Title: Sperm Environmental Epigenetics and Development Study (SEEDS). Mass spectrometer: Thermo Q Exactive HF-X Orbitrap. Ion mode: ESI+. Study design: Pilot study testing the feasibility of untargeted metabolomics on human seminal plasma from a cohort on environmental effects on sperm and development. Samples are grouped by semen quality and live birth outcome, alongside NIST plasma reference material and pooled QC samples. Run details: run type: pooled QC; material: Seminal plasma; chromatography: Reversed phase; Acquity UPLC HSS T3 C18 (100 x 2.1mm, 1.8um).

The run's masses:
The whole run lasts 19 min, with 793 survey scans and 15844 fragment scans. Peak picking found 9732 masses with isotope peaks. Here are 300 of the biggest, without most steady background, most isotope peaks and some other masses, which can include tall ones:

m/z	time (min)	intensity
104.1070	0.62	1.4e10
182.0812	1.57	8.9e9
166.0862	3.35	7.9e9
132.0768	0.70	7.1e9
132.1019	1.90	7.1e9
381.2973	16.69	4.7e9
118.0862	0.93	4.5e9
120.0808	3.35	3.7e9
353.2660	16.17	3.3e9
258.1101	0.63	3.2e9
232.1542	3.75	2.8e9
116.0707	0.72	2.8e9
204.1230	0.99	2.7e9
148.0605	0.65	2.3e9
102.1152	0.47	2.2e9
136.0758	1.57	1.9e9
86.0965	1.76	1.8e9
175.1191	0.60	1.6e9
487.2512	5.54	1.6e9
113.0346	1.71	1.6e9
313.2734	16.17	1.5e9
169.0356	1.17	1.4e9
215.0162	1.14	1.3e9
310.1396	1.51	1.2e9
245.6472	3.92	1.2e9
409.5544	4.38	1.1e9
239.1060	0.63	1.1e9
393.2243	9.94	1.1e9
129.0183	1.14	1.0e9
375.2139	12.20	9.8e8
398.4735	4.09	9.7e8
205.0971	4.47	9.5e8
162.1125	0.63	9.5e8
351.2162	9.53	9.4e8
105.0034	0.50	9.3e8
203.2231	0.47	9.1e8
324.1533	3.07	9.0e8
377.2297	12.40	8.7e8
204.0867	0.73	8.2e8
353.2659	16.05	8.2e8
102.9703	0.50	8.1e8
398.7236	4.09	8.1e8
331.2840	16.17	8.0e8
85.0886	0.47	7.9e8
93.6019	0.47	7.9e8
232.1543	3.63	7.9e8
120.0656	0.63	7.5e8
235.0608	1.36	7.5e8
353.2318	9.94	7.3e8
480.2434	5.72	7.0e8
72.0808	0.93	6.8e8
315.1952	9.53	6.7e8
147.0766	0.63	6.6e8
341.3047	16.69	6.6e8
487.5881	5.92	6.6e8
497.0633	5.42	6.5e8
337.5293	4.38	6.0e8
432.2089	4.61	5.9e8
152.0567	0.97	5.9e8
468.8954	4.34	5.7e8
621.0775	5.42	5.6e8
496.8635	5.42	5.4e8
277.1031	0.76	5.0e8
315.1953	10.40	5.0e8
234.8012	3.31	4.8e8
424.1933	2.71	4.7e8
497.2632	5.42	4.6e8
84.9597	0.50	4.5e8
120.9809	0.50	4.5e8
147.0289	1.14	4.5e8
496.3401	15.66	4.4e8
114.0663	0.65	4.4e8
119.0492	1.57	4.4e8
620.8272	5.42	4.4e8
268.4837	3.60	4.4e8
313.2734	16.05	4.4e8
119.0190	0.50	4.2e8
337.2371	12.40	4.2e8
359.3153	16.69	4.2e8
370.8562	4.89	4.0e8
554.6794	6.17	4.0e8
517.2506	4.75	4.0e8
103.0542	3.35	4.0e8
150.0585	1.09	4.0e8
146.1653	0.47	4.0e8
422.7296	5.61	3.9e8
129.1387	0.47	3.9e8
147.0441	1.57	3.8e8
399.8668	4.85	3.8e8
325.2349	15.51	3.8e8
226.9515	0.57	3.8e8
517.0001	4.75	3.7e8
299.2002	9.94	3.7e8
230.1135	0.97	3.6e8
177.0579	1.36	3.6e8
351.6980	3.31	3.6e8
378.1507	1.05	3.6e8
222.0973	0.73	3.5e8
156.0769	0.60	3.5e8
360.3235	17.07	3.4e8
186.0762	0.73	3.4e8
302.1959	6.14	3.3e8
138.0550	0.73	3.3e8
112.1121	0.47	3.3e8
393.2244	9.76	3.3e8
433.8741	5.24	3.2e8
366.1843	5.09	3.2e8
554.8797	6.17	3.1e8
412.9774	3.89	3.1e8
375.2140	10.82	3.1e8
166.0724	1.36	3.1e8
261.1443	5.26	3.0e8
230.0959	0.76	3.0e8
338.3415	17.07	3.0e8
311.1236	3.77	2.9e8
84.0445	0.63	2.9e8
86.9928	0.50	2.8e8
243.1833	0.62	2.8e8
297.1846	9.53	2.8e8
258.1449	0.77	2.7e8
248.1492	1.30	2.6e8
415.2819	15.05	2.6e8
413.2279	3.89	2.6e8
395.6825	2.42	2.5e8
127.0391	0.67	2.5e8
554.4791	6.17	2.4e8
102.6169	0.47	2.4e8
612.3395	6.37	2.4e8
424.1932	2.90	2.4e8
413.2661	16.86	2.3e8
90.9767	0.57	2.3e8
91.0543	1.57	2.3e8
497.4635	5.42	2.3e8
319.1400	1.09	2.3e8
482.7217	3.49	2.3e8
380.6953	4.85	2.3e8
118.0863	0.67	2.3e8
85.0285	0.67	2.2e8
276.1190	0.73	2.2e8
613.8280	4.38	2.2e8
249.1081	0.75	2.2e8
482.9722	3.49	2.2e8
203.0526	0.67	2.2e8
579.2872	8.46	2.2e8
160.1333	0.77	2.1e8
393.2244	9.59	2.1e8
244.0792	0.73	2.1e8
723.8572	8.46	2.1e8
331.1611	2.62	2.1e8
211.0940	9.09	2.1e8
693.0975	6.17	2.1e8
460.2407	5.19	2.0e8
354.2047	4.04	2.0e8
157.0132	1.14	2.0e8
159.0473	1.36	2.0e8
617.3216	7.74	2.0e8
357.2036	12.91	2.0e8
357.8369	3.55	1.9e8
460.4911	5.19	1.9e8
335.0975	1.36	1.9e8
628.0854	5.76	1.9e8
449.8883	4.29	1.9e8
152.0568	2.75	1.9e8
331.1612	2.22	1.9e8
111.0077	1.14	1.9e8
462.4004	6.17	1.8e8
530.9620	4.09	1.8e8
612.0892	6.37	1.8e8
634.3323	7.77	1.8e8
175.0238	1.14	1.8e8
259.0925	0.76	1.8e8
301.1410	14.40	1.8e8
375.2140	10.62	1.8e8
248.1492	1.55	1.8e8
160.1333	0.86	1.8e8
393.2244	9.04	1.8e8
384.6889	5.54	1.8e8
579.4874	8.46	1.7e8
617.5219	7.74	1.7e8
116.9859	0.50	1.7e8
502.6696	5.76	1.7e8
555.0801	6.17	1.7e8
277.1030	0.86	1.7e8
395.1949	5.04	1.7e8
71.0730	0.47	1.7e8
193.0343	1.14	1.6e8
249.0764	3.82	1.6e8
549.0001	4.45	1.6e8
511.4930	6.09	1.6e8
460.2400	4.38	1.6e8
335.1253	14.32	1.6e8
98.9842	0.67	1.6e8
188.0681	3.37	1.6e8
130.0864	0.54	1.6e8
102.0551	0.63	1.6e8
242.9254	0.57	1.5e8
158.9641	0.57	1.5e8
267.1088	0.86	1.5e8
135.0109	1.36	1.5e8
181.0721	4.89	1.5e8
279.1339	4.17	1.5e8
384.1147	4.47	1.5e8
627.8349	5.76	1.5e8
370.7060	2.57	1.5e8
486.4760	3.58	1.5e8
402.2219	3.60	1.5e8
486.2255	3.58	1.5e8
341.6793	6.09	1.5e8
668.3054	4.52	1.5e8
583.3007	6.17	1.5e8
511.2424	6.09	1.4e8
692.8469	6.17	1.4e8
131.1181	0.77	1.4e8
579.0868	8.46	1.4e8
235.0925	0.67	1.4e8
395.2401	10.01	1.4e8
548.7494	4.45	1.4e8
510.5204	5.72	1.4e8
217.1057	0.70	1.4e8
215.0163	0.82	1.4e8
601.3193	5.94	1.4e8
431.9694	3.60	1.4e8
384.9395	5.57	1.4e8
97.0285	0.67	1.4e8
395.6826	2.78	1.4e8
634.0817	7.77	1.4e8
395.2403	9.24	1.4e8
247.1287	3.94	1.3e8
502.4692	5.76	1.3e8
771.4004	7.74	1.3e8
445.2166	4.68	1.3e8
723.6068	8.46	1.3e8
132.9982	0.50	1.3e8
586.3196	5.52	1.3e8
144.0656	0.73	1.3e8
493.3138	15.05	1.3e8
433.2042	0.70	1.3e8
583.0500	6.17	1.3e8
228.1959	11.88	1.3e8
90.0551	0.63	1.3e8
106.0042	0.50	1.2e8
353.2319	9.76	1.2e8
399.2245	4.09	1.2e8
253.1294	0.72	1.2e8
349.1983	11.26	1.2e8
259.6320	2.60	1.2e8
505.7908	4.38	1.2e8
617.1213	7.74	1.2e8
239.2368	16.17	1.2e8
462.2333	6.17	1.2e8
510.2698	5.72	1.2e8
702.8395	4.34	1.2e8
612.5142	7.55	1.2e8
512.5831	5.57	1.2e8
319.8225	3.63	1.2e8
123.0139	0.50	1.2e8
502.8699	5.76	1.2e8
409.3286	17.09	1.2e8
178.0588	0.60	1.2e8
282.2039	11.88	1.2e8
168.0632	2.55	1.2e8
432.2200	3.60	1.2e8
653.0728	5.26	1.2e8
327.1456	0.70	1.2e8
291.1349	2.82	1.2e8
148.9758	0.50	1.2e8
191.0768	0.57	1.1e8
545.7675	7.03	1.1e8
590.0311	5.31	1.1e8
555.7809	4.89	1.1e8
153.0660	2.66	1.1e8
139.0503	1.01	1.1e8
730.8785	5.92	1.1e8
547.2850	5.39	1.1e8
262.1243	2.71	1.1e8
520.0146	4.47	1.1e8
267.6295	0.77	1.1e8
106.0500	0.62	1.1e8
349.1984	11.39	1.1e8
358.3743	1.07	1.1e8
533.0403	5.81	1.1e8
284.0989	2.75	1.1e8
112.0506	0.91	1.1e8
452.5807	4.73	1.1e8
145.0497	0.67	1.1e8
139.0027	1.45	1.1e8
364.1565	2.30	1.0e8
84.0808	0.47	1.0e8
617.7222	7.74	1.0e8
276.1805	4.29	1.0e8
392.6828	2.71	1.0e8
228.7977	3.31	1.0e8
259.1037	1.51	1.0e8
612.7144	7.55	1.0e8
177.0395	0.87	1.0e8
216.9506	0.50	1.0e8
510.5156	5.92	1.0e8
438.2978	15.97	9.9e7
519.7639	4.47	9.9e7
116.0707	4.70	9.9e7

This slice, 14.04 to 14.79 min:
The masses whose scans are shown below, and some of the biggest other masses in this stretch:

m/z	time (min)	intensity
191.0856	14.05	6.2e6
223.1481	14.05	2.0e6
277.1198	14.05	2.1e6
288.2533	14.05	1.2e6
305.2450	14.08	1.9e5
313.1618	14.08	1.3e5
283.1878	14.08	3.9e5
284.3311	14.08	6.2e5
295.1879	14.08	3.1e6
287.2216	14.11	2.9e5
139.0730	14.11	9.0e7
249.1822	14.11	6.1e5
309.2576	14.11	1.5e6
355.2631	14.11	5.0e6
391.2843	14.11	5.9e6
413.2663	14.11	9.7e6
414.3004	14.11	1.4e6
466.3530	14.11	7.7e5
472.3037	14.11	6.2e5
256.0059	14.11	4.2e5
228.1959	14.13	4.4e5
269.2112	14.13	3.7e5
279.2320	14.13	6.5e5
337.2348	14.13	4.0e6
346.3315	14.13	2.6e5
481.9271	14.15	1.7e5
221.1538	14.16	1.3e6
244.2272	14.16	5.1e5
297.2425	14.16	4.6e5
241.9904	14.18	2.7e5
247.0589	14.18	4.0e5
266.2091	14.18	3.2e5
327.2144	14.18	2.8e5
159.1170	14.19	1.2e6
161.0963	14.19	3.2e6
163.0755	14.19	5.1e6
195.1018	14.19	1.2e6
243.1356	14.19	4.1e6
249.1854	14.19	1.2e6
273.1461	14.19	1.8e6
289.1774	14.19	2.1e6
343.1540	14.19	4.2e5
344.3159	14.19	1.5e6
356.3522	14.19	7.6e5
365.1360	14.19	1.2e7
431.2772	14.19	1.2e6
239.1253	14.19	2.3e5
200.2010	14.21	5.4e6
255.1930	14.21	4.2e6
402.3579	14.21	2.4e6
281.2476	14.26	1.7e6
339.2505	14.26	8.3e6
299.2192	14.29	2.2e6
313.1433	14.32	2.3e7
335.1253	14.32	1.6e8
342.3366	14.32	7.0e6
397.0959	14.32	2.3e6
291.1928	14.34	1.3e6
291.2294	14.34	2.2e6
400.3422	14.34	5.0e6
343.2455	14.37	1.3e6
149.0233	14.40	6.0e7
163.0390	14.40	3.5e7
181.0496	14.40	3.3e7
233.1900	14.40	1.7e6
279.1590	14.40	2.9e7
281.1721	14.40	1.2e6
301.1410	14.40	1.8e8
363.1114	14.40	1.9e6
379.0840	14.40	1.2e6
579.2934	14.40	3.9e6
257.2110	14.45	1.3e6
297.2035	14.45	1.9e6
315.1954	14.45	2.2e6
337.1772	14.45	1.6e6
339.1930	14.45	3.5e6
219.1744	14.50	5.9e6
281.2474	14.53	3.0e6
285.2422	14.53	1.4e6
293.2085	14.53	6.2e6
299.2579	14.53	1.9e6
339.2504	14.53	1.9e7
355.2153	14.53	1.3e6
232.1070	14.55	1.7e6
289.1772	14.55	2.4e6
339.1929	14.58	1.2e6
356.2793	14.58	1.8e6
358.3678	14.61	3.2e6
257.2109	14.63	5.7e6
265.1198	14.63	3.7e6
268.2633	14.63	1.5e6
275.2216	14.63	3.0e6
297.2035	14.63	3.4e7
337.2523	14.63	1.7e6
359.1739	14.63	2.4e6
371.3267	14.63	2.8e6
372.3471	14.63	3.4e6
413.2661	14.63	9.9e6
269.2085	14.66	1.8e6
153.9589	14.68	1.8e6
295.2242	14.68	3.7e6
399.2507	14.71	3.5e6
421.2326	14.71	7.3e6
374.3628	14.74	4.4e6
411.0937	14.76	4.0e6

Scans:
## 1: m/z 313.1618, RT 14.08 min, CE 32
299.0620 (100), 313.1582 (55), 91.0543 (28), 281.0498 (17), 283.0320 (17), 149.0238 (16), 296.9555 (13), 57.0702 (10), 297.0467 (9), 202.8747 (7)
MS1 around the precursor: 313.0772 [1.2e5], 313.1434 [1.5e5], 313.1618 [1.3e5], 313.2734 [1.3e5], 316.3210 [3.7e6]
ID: By mass alone: 91.0543 C7H7+, 57.0702 C4H9+. The spectrum may be mixed.

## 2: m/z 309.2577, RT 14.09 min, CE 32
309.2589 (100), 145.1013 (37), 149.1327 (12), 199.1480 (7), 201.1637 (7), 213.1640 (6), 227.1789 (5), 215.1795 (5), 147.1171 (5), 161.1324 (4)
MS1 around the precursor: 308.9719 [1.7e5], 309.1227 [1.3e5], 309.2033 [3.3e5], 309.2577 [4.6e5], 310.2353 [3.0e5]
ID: Tentative composition C23H33+. This spectrum alone may not be enough to confirm it. The spectrum may be mixed.
Assigned peaks: 145.1013 C11H13+ | 147.1171 C11H15+ | 149.1327 C11H17+ | 161.1324 C12H17+ | 199.1480 C15H19+ | 201.1637 C15H21+ | 213.1640 C16H21+ (loss of C7H12) | 215.1795 C16H23+ (loss of C7H10) | 227.1789 C17H23+ (loss of C6H10) | 309.2589 precursor

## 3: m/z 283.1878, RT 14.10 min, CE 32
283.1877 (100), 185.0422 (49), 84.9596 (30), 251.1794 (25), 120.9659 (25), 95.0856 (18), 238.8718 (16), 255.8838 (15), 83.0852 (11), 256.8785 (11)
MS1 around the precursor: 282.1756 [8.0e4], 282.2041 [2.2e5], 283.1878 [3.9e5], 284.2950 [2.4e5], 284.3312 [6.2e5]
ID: By mass alone: 83.0852 C6H11+.

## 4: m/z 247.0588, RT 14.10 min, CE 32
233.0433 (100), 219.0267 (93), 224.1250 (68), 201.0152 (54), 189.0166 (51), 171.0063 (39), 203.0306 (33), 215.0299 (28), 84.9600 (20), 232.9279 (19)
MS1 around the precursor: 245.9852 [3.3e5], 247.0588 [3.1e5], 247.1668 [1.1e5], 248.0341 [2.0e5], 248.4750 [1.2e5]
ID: Precursor loses C2H4 to 219.0267. The spectrum may be mixed.

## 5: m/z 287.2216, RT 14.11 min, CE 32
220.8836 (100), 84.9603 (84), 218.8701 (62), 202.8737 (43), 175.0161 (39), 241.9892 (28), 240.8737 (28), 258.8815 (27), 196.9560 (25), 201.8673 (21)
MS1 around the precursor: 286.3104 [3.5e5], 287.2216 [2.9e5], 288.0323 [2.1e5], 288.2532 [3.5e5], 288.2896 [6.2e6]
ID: Tentative composition C16H31O4+. This ion alone may not settle the call. Some main peaks are unassigned, so the spectrum may be mixed.

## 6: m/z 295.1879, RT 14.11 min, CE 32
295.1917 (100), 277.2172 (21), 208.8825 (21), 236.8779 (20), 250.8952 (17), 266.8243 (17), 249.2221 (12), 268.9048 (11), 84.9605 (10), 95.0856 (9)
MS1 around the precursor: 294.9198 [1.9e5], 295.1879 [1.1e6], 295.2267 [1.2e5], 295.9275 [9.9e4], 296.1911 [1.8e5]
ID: Reads as inorganic or metal-containing ion.

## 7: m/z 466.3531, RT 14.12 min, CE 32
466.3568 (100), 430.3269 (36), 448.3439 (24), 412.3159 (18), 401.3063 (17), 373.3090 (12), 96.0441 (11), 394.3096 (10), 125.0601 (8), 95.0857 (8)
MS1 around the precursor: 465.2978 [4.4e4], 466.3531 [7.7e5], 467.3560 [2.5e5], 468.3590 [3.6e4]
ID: Precursor loses H2O to 448.3439. By mass alone: 125.0601 C7H9O2+, 96.0441 C5H6NO+, 95.0857 C7H11+.

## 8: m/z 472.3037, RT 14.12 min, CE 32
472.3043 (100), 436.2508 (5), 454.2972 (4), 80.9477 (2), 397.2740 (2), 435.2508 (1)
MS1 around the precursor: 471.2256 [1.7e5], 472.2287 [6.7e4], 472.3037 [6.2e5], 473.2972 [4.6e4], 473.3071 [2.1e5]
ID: The ion is C26H43NNaO5+.

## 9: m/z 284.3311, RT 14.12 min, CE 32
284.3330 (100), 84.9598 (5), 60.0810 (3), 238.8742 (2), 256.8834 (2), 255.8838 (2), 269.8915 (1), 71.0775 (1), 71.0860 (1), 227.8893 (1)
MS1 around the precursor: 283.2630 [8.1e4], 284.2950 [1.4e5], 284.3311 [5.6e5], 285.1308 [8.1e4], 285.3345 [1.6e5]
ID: By mass alone: 71.0860 C5H11+, 60.0810 C3H10N+.

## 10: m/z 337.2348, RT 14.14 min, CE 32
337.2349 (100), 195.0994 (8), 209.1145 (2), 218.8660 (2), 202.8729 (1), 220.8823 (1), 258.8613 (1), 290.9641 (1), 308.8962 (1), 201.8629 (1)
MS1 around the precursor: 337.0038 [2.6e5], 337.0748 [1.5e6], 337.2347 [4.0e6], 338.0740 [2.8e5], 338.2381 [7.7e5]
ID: C18H34NaO4+; most likely C18H34O4 as [M+Na]+. No structure assigned. This ion alone may not settle the call.
Assigned peaks: 195.0994 C9H16NaO3+ | 209.1145 C10H18NaO3+ | 337.2349 precursor

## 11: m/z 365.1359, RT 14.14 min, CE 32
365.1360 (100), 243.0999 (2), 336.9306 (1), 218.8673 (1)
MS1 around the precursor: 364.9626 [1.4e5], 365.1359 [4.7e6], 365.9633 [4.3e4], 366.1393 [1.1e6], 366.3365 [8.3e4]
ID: [M+Na]+ of C20H22O5; best candidate, uncertain: Di(propylene glycol) dibenzoate, CC(COCC(C)OC(=O)c1ccccc1)OC(=O)c1ccccc1. Class: Benzene and substituted derivatives. This ion alone may not settle the call.
Assigned peaks: 243.0999 C13H16NaO3+ | 365.1360 precursor

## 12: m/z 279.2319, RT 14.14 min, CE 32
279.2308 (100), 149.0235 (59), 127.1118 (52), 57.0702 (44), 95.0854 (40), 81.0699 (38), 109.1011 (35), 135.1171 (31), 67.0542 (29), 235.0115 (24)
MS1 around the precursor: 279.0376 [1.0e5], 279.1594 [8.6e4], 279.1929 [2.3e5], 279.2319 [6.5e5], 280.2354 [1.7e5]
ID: The ion is C18H31O2+.
Assigned peaks: 57.0702 C4H9+ | 67.0542 C5H7+ | 81.0699 C6H9+ | 95.0854 C7H11+ | 109.1011 C8H13+ | 127.1118 C8H15O+ | 135.1171 C10H15+ | 279.2308 precursor

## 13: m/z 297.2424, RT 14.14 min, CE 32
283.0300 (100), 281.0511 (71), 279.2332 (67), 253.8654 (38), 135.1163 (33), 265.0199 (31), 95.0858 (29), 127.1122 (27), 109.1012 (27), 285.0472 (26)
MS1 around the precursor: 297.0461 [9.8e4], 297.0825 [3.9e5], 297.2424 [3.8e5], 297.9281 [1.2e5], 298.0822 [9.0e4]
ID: Tentative composition C18H33O3+. The spectrum may be mixed.

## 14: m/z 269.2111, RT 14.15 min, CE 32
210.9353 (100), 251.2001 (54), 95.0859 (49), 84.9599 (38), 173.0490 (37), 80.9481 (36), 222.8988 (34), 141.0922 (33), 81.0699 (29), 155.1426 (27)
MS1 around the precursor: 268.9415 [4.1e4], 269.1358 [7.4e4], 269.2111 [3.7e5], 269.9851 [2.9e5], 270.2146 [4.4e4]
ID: Tentative composition C16H29O3+. Some main peaks are unassigned, so the spectrum may be mixed.

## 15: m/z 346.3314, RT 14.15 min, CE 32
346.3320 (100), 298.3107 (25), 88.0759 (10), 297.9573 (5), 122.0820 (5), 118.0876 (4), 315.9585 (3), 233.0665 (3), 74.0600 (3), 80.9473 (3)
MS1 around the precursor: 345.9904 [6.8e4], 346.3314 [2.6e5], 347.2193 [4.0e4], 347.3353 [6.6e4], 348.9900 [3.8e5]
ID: [M+H]+ of C20H43NO3; a weak lead is N,N-bis(2-hydroxyethyl)hexadecan-1-amine oxide, CCCCCCCCCCCCCCCC[N+]([O-])(CCO)CCO or something close to it. Class: Organonitrogen compounds.
Assigned peaks: 74.0600 C3H8NO+ | 88.0759 C4H10NO+ | 122.0820 C4H12NO3+ | 298.3107 C19H40NO+ (loss of CH4O2) | 346.3320 precursor

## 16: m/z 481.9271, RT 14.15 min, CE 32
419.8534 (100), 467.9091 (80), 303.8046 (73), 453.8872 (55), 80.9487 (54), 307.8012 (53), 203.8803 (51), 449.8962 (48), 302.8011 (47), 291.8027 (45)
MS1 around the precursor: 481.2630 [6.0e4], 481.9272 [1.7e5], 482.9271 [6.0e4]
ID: Reads as inorganic or metal-containing ion.

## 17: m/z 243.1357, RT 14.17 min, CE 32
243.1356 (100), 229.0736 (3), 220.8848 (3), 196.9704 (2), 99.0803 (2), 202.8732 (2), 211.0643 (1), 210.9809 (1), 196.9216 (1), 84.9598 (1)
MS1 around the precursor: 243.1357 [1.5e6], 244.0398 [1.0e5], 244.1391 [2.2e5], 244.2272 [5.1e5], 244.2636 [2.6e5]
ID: The ion is C14H20NaO2+. This ion alone may not settle the call.

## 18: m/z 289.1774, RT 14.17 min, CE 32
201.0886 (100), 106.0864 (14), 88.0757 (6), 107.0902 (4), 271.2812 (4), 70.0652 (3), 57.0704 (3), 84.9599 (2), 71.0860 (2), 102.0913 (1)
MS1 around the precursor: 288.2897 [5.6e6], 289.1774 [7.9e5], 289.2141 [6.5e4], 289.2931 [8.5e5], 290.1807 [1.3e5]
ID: By mass alone: 106.0864 C4H12NO2+, 88.0757 C4H10NO+. The spectrum may be mixed.

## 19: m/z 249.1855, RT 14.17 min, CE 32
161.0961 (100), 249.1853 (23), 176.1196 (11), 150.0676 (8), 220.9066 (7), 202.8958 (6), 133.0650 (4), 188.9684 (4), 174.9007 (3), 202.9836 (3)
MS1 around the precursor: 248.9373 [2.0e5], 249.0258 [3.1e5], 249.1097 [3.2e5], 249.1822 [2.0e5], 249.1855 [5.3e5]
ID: Tentative composition C16H25O2+. This scan alone may not settle the call. The spectrum may be mixed.
Assigned peaks: 133.0650 C9H9O+ | 161.0961 C11H13O+ (loss of C5H12O) | 176.1196 C12H16O+• | 249.1853 precursor

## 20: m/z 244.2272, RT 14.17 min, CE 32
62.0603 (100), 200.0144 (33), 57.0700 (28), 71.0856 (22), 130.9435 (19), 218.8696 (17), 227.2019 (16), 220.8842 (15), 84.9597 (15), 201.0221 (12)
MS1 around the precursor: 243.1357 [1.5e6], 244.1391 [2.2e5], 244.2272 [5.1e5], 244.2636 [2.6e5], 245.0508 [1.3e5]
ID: C14H30NO2+; most likely C14H29NO2 as [M+H]+. No structure assigned. The spectrum may be mixed.

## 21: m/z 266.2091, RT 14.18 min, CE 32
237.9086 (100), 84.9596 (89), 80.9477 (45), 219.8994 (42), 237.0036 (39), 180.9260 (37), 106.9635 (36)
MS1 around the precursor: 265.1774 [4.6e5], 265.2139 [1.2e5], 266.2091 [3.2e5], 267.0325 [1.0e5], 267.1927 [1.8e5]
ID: The ion is C14H29NNaO2+. This ion alone may not settle the call. Some main peaks are unassigned, so the spectrum may be mixed.

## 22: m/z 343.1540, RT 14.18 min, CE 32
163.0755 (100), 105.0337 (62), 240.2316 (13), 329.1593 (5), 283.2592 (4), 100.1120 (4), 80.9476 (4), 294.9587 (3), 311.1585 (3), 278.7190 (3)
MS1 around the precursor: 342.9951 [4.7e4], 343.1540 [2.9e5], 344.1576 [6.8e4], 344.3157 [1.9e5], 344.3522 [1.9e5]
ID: Elutes with scan 11, and the two masses fit one molecule, C20H22O5, as [M+Na]+ there and [M+H]+ here. [M+H]+ of C20H22O5; best candidate, uncertain: Di(propylene glycol) dibenzoate, CC(COCC(C)OC(=O)c1ccccc1)OC(=O)c1ccccc1. Class: Benzene and substituted derivatives.
Possible structures for C20H22O5 [M+H]+ (probability): Di(propylene glycol) dibenzoate, CC(COCC(C)OC(=O)c1ccccc1)OC(=O)c1ccccc1, p=0.59 | 2-(2-benzoyloxypropoxy)propyl benzoate, CC(COC(=O)c1ccccc1)OCC(C)OC(=O)c1ccccc1, p=0.11 | 3-(3-benzoyloxypropoxy)propyl benzoate, O=C(OCCCOCCCOC(=O)c1ccccc1)c1ccccc1, p=0.10 | 2-(1-benzoyloxypropan-2-yloxy)propyl benzoate, CC(COC(=O)c1ccccc1)OC(C)COC(=O)c1ccccc1, p=0.09 | other, p=0.11
Assigned peaks: 105.0337 C7H5O+ | 163.0755 C10H11O2+

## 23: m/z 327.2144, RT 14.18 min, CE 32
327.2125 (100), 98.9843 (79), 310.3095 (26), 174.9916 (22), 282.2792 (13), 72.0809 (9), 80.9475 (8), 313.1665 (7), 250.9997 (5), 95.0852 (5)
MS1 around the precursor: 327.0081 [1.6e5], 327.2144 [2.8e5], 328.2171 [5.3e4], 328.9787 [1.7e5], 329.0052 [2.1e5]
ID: By mass alone: 95.0852 C7H11+, 72.0809 C4H10N+.

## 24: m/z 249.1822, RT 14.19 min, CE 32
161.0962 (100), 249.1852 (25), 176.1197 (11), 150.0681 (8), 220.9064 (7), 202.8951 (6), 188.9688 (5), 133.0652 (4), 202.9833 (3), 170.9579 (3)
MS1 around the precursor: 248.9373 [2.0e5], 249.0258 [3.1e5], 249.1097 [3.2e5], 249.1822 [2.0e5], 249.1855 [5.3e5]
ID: Tentative composition C16H25O2+. May be an in-source fragment. The spectrum may be mixed.
Assigned peaks: 133.0652 C9H9O+ | 161.0962 C11H13O+ (loss of C5H12O) | 176.1197 C12H16O+• | 249.1852 precursor

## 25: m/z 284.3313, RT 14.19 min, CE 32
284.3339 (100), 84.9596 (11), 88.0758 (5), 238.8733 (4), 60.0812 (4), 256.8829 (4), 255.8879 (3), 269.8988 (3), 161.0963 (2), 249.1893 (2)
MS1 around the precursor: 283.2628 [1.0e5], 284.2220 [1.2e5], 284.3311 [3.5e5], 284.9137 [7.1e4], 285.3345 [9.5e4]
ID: By mass alone: 60.0812 C3H10N+.

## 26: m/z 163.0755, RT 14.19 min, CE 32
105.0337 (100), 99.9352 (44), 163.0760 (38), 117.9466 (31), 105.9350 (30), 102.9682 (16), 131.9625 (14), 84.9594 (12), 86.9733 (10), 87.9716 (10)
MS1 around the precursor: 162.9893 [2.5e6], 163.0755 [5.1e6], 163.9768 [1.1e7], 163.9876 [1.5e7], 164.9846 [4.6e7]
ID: The ion is C10H11O2+. May be an in-source fragment. The spectrum may be mixed.

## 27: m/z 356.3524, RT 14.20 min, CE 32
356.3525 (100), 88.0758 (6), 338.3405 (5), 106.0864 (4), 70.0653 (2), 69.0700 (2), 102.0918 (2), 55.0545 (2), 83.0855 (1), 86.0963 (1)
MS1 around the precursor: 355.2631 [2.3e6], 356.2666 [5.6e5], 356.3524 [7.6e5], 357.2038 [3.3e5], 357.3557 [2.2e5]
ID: [M+H]+ of C22H45NO2; a weak lead is n-oleyldiethanolamine, CCCCCCCCC=CCCCCCCCCN(CCO)CCO or something close to it. The spectrum may be mixed.
Assigned peaks: 55.0545 C4H7+ | 69.0700 C5H9+ | 70.0653 C4H8N+ | 83.0855 C6H11+ | 86.0963 C5H12N+ | 88.0758 C4H10NO+ | 102.0918 C5H12NO+ | 106.0864 C4H12NO2+ | 356.3525 precursor

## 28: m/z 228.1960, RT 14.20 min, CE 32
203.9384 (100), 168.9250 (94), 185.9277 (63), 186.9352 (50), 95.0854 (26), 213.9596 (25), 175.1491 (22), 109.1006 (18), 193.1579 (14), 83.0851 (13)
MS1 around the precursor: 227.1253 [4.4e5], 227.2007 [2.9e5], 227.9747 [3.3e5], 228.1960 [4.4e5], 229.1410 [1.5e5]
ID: Tentative composition C13H26NO2+. This spectrum alone may not be enough to confirm it. Some main peaks are unassigned, so the spectrum may be mixed. The spectrum may be mixed.

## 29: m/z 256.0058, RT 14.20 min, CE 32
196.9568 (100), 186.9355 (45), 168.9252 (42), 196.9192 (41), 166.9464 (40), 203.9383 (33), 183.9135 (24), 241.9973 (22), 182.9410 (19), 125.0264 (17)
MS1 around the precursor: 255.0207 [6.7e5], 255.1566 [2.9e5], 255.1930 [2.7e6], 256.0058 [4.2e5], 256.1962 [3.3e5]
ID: Reads as inorganic or metal-containing ion. The spectrum may be mixed.

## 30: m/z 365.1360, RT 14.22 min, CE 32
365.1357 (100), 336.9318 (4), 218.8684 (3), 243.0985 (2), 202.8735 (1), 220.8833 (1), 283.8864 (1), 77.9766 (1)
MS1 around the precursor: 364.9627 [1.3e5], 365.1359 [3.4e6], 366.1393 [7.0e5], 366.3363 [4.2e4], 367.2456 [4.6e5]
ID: The ion is C20H22NaO5+. This ion alone may not settle the call.

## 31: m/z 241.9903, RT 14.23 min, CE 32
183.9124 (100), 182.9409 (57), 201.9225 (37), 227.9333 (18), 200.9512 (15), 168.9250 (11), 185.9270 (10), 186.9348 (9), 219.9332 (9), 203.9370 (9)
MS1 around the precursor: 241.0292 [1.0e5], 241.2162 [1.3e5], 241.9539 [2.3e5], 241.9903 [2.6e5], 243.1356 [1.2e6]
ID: Reads as inorganic or metal-containing ion. The spectrum may be mixed.

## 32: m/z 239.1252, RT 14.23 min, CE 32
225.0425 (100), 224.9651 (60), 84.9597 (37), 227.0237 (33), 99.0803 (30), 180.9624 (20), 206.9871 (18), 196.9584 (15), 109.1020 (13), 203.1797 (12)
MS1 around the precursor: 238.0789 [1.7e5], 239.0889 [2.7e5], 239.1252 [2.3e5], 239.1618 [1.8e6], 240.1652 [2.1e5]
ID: Reads as metal adduct ion. The spectrum may be mixed.

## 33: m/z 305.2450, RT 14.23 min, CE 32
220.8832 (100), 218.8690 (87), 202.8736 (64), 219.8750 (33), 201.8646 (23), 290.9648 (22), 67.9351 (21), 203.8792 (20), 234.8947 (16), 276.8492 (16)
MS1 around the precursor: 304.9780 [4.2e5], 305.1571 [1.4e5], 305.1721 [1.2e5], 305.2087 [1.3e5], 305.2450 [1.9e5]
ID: The ion is C18H34NaO2+. This ion alone may not settle the call. Some main peaks are unassigned, so the spectrum may be mixed. The spectrum may be mixed.

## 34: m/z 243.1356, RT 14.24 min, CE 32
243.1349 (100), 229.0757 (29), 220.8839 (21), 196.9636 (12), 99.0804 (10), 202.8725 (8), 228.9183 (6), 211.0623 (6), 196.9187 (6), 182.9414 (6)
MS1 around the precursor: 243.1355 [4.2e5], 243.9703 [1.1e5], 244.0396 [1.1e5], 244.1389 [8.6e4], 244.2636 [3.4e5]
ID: The ion is C14H20NaO2+. This ion alone may not settle the call.

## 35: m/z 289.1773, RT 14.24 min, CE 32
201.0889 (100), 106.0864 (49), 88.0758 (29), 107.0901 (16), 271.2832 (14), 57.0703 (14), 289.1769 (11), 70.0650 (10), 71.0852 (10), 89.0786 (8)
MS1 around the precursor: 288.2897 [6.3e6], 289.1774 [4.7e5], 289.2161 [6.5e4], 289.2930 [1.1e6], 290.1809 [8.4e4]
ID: By mass alone: 106.0864 C4H12NO2+, 88.0758 C4H10NO+, 71.0852 C5H11+, 70.0650 C4H8N+, 57.0703 C4H9+. The spectrum may be mixed.

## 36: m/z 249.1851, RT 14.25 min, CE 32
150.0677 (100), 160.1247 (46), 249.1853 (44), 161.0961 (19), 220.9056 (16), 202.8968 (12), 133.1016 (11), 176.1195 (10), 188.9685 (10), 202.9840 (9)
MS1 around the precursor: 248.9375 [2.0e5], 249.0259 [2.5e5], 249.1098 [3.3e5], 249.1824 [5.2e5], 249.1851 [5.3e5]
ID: Tentative composition C16H25O2+. This scan alone may not settle the call. The spectrum may be mixed.
Assigned peaks: 133.1016 C10H13+ | 150.0677 C9H10O2+• | 160.1247 C12H16+• | 161.0961 C11H13O+ (loss of C5H12O) | 176.1195 C12H16O+• | 249.1853 precursor

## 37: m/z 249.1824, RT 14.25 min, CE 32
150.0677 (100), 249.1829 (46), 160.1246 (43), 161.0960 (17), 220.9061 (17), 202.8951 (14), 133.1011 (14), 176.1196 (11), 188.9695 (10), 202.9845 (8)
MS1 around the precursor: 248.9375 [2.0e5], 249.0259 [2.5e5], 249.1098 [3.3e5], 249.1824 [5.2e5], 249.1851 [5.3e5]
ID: Reads as inorganic or metal-containing ion. This scan alone may not settle the call. The spectrum may be mixed.

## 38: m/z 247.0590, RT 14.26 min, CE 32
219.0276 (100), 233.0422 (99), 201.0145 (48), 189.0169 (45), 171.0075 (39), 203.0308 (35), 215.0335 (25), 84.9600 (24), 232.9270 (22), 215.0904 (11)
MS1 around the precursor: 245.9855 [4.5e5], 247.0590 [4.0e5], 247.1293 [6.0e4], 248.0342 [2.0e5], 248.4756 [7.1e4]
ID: Precursor loses C2H4 to 219.0276, CH4O to 215.0335.

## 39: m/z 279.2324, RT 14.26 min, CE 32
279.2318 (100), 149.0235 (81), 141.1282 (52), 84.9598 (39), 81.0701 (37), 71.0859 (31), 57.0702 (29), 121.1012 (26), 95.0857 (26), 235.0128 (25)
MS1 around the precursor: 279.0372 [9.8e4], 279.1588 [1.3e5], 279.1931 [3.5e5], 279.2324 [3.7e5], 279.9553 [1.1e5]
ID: Tentative composition C18H31O2+. The spectrum may be mixed.
Assigned peaks: 57.0702 C4H9+ | 71.0859 C5H11+ | 81.0701 C6H9+ | 95.0857 C7H11+ | 121.1012 C9H13+ | 141.1282 C9H17O+ | 279.2318 precursor

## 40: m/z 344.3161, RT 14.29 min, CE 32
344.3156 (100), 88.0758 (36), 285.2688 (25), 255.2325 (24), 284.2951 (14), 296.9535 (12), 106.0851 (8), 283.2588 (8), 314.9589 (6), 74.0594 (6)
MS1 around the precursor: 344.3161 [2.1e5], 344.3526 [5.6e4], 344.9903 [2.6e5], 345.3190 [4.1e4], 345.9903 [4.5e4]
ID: C20H42NO3+; most likely C20H41NO3 as [M+H]+. No structure assigned. This scan alone may not settle the call. The spectrum may be mixed.
Assigned peaks: 74.0594 C3H8NO+ | 88.0758 C4H10NO+ | 255.2325 C16H31O2+ (loss of C4H11NO) | 284.2951 C18H38NO+ (loss of C2H4O2) | 344.3156 precursor

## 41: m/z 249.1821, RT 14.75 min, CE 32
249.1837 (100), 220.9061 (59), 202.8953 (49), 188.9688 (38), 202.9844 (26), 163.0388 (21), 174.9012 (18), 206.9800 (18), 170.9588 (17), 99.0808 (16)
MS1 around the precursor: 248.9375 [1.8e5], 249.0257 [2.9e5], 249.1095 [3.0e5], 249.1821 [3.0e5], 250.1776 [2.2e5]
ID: Reads as inorganic or metal-containing ion. The spectrum may be mixed.

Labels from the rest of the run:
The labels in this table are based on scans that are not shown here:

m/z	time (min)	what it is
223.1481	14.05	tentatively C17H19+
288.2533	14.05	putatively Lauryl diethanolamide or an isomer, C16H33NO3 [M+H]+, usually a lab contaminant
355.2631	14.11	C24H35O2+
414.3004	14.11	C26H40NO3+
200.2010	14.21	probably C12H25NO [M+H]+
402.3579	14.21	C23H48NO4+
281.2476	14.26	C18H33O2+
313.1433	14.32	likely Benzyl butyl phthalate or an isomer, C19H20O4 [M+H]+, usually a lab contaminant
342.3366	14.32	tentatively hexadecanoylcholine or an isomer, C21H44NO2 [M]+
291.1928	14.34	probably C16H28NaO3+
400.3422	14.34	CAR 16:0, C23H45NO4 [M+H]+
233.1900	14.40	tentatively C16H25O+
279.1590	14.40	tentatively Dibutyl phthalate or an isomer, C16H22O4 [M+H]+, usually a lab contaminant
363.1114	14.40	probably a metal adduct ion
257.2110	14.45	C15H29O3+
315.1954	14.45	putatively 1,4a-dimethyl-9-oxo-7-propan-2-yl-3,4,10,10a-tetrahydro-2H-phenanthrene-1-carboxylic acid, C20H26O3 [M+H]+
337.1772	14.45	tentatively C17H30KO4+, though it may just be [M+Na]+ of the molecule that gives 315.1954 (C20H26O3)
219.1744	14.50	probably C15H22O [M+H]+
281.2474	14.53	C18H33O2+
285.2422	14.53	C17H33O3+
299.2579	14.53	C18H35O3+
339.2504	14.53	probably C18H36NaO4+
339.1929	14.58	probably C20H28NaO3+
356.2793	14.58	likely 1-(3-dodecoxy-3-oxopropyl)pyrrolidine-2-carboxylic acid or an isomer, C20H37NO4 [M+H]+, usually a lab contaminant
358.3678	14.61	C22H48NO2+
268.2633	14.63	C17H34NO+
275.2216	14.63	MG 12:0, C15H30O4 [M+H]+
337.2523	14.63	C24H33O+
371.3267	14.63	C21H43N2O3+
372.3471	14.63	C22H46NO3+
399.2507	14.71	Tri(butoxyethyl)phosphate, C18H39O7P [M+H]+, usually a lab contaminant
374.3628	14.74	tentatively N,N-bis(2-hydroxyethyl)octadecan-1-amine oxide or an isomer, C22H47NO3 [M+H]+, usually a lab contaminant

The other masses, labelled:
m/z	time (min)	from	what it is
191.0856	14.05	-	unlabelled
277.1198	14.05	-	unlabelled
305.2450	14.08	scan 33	probably C18H34NaO2+ (the spectrum may be mixed)
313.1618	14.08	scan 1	unlabelled
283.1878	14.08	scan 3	unlabelled
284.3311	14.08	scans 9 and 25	unlabelled
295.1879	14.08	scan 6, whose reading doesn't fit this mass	unlabelled
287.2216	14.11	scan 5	tentatively C16H31O4+ (the spectrum may be mixed)
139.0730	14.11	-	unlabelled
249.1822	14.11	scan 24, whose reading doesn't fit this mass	unlabelled
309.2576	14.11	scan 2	tentatively C23H33+ (the spectrum may be mixed)
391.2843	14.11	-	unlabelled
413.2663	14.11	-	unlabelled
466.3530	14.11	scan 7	unlabelled
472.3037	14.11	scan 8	probably C26H43NNaO5+
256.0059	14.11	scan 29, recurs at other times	probably an inorganic or metal-containing ion (perhaps background, or a peak's tail)
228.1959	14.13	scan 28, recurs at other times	tentatively C13H26NO2+ (the spectrum may be mixed) (perhaps background, or a peak's tail)
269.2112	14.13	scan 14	tentatively C16H29O3+ (the spectrum may be mixed)
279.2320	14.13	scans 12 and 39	C18H31O2+
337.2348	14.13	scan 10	probably C18H34O4 [M+Na]+
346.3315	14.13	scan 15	tentatively N,N-bis(2-hydroxyethyl)hexadecan-1-amine oxide or an isomer, C20H43NO3 [M+H]+, usually a lab contaminant
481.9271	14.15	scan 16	probably an inorganic or metal-containing ion
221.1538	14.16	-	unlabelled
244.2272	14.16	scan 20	probably C14H29NO2 [M+H]+ (the spectrum may be mixed)
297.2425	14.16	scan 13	tentatively C18H33O3+ (the spectrum may be mixed)
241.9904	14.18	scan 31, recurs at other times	probably an inorganic or metal-containing ion (perhaps background, or a peak's tail)
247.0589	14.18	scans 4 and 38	unlabelled
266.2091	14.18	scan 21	probably C14H29NNaO2+ (the spectrum may be mixed)
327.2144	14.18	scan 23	unlabelled
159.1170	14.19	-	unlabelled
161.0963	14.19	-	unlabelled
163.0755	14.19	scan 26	probably C10H11O2+ (the spectrum may be mixed)
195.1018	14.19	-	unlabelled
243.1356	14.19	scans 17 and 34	probably C14H20NaO2+
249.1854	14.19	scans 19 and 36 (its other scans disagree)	tentatively C16H25O2+ (the spectrum may be mixed)
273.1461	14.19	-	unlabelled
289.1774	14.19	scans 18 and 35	unlabelled
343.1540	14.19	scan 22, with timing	probably [M+H]+ of the molecule that gives 365.1360 (tentatively Di(propylene glycol) dibenzoate), usually a lab contaminant
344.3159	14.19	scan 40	probably C20H41NO3 [M+H]+ (the spectrum may be mixed)
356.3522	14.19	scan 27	tentatively n-oleyldiethanolamine or an isomer, C22H45NO2 [M+H]+ (the spectrum may be mixed), usually a lab contaminant
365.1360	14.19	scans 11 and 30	tentatively Di(propylene glycol) dibenzoate, C20H22O5 [M+Na]+, usually a lab contaminant
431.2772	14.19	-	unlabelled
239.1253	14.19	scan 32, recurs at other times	probably a metal adduct ion (perhaps background, or a peak's tail)
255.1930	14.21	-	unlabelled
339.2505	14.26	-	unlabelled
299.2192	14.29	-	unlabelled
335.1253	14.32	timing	probably [M+Na]+ of the molecule that gives 313.1433 (likely Benzyl butyl phthalate or an isomer), usually a lab contaminant
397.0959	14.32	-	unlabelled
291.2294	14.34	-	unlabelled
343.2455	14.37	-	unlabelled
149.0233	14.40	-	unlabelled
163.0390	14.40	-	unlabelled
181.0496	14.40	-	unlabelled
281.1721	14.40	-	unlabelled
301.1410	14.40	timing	probably [M+Na]+ of the molecule that gives 279.1590 (tentatively Dibutyl phthalate or an isomer), usually a lab contaminant
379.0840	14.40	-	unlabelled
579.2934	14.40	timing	probably [2M+Na]+ of the molecule that gives 279.1590 (tentatively Dibutyl phthalate or an isomer), usually a lab contaminant
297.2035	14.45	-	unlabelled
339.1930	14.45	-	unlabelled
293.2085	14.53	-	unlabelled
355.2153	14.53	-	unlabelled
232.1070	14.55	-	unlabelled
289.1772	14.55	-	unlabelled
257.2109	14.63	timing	probably [M+H-H2O]+ of the molecule that gives 275.2216 (MG 12:0)
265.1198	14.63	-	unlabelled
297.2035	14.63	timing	probably [M+Na]+ of the molecule that gives 275.2216 (MG 12:0)
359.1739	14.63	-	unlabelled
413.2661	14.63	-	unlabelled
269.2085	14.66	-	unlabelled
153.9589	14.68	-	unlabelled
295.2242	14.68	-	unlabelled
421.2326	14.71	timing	probably [M+Na]+ of the molecule that gives 399.2507 (Tri(butoxyethyl)phosphate), usually a lab contaminant
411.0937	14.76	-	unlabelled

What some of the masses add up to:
- At 14.19 min, 2 masses probably come from one molecule, tentatively Di(propylene glycol) dibenzoate (C20H22O5), usually a lab contaminant: 365.1360 [M+Na]+ and 343.1540 [M+H]+.
- At 14.32 min, 2 masses probably come from one molecule, likely Benzyl butyl phthalate or an isomer (C19H20O4), usually a lab contaminant: 313.1433 [M+H]+ and 335.1253 [M+Na]+.
- At 14.40 min, 3 masses probably come from one molecule, tentatively Dibutyl phthalate or an isomer (C16H22O4), usually a lab contaminant: 279.1590 [M+H]+, 301.1410 [M+Na]+ and 579.2934 [2M+Na]+.
- At 14.63 min, 3 masses probably come from one molecule, MG 12:0 (C15H30O4): 275.2216 [M+H]+, 297.2035 [M+Na]+ and 257.2109 [M+H-H2O]+.
- At 14.71 min, 2 masses probably come from one molecule, Tri(butoxyethyl)phosphate (C18H39O7P), usually a lab contaminant: 399.2507 [M+H]+ and 421.2326 [M+Na]+.